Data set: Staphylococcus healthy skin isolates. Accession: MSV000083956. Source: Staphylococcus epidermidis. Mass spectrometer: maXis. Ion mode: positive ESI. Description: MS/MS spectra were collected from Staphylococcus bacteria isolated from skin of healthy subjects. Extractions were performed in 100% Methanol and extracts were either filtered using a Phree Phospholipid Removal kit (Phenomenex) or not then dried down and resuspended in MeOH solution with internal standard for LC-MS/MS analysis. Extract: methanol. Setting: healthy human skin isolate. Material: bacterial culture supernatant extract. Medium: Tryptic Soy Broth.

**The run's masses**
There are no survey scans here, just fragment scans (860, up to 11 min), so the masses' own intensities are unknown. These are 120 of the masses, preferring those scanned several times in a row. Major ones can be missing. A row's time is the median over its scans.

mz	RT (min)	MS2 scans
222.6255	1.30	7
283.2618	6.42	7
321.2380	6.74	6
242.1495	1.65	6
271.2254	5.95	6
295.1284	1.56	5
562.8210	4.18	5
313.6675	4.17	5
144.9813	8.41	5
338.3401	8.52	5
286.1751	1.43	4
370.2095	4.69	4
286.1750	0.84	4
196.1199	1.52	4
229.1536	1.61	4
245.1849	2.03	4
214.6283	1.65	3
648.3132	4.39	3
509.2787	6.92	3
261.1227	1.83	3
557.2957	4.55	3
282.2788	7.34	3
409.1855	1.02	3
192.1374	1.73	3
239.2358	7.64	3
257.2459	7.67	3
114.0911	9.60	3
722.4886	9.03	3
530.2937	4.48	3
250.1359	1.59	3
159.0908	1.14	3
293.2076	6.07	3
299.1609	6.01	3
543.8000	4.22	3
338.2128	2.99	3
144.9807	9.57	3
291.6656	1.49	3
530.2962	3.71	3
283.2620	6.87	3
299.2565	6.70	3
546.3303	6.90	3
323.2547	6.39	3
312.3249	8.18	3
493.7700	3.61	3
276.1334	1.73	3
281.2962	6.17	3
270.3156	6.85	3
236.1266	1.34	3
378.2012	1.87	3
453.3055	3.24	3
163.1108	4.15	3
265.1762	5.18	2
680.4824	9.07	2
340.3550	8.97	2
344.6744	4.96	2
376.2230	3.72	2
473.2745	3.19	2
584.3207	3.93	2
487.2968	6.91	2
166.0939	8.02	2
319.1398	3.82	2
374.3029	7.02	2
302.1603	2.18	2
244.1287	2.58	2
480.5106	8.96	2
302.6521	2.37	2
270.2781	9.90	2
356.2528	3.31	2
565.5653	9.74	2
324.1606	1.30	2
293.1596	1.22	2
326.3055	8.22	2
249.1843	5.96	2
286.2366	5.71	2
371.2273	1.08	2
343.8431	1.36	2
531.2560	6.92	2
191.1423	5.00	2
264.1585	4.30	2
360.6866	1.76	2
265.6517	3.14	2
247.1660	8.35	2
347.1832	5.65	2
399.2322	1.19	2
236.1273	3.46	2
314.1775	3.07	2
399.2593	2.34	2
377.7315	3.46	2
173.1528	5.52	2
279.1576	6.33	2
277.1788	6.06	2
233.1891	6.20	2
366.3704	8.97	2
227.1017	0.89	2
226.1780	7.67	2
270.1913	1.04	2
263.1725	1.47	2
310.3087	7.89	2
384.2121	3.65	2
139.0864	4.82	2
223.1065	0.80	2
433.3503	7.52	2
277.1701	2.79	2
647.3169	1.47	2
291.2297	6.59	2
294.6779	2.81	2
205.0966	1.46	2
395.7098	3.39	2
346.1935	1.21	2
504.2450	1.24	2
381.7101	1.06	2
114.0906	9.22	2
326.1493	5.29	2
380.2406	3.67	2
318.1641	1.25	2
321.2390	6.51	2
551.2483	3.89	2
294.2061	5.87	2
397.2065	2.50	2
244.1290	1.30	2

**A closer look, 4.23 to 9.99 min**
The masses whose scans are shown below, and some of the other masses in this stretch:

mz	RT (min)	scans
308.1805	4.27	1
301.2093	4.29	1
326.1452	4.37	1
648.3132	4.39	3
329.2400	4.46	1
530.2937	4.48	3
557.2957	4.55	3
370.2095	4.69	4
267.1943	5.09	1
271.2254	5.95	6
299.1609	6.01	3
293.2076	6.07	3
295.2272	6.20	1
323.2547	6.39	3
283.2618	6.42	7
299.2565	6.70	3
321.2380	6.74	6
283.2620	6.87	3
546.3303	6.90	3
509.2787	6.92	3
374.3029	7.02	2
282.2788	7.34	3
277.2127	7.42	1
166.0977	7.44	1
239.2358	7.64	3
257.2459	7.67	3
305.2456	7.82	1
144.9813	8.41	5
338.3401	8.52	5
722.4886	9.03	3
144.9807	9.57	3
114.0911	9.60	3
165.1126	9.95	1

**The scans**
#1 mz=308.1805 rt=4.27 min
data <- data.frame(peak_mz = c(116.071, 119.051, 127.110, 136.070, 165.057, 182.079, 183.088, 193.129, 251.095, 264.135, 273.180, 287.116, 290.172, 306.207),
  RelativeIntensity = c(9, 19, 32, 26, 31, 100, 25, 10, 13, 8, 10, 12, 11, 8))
[M+H]+ of C17H25NO4; best candidate, uncertain: Tyr-C8:0, CCCCCCCC(=O)NC(Cc1ccc(O)cc1)C(=O)O. Confidence 0.69. Likely class: Carboxylic acids and derivatives.
Peak assignments:
- 116.071 C5H10NO2+ loss of C12H16O2
- 127.110 C8H15O+ loss of C9H11NO3
- 182.079 C9H12NO3+ loss of C8H14O
- 290.172 C17H24NO3+ loss of H2O
Candidates for C17H25NO4 [M+H]+, with the chance of each:
- Tyr-C8:0, CCCCCCCC(=O)NC(Cc1ccc(O)cc1)C(=O)O, p=69%
- not listed, p=31%

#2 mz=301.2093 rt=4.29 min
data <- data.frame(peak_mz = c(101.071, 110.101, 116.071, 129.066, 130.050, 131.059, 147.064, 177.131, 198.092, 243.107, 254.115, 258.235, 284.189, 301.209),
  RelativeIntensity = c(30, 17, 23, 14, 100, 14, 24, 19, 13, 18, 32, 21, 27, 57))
[M+H]+ of C15H28N2O4; a weak lead is Gln-C10:0, CCCCCCCCCC(=O)NC(CCC(N)=O)C(=O)O or something close to it. A better scan would help confirm this. Confidence 0.68.
Peak assignments:
- 101.071 C4H9N2O+
- 116.071 C5H10NO2+ loss of C10H19NO2
- 129.066 C5H9N2O2+ loss of C10H20O2
- 130.050 C5H8NO3+ loss of C10H21NO
- 131.059 C8H7N2+
- 147.064 C6H11O4+ loss of C9H18N2
- 301.209 precursor
Candidates for C15H28N2O4 [M+H]+, with the chance of each:
- Gln-C10:0, CCCCCCCCCC(=O)NC(CCC(N)=O)C(=O)O, p=25%
- not listed, p=75%

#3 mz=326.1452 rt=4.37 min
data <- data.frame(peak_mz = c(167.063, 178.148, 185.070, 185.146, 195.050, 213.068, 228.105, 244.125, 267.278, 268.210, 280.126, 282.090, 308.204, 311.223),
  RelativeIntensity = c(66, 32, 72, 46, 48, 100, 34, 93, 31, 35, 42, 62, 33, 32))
Best ion formula, uncertain: C18H20N3O3+. A better scan would help confirm this.

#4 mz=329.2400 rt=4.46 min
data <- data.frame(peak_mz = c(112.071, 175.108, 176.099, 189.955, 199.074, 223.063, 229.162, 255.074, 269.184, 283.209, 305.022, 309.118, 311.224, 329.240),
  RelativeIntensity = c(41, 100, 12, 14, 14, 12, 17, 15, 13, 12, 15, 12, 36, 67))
Composition C17H33N2O4+; not identified further. A better scan would help confirm this.

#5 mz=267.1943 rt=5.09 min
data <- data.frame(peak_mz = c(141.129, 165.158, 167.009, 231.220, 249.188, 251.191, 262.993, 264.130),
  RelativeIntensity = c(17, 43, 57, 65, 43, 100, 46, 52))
Mass differences fit HCl to 231.220. Fragments with one fitting formula: 141.129 C9H17O+. No confident formula. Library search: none.

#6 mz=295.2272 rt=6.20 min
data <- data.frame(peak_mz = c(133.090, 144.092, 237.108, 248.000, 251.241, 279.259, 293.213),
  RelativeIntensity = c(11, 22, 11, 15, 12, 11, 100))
Candidate ion formulas, none certain: C18H31O3+, score 0.46. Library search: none.

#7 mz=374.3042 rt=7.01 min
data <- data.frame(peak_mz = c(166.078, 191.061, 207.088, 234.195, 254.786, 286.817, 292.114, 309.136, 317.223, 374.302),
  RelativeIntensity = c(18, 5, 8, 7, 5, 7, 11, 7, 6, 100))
Best ion formula, uncertain: C22H41NNaO2+. Another ion of the same compound would help confirm this.

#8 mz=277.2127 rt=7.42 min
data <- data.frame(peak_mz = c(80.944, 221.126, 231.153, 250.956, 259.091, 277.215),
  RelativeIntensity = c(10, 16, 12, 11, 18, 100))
Best ion formula, uncertain: C16H30NaO2+. Another ion of the same compound would help confirm this.

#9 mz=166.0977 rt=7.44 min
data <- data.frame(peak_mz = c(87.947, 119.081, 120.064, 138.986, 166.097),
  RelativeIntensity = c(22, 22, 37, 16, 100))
Best ion formula, uncertain: C8H12N3O+. A better scan would help confirm this.

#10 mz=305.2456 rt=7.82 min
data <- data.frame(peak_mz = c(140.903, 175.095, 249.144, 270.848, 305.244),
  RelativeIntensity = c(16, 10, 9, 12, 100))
Best ion formula, uncertain: C18H34NaO2+. Another ion of the same compound would help confirm this.

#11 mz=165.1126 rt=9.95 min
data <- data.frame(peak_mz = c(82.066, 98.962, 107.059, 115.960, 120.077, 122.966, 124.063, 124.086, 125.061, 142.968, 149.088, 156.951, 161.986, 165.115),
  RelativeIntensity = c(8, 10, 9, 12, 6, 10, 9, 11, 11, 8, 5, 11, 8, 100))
Best ion formula, uncertain: C8H13N4+. Another ion of the same compound would help confirm this.

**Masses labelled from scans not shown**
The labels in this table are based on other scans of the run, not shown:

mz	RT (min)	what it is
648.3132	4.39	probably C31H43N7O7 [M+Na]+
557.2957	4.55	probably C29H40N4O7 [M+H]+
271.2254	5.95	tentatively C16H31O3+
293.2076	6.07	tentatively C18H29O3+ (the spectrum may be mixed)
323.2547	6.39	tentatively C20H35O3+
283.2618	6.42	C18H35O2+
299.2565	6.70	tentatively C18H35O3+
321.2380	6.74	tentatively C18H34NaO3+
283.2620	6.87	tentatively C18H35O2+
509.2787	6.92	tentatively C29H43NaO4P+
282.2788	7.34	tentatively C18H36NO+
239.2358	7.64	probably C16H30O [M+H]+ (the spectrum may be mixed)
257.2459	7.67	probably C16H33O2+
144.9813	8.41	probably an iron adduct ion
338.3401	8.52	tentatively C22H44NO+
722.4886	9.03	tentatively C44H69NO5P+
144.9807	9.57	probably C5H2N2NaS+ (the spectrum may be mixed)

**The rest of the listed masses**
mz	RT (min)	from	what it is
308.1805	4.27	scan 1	tentatively Tyr-C8:0, C17H25NO4 [M+H]+
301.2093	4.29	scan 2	tentatively Gln-C10:0 or an isomer, C15H28N2O4 [M+H]+
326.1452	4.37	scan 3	tentatively C18H20N3O3+
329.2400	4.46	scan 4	probably C17H33N2O4+
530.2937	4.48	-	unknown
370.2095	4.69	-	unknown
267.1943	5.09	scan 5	unknown
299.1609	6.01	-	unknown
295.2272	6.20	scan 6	unknown
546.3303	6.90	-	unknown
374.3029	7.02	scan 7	tentatively C22H41NNaO2+
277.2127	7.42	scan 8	tentatively C16H30NaO2+
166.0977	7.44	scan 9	tentatively C8H12N3O+
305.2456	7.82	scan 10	tentatively C18H34NaO2+
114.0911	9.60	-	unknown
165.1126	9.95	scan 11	tentatively C8H13N4+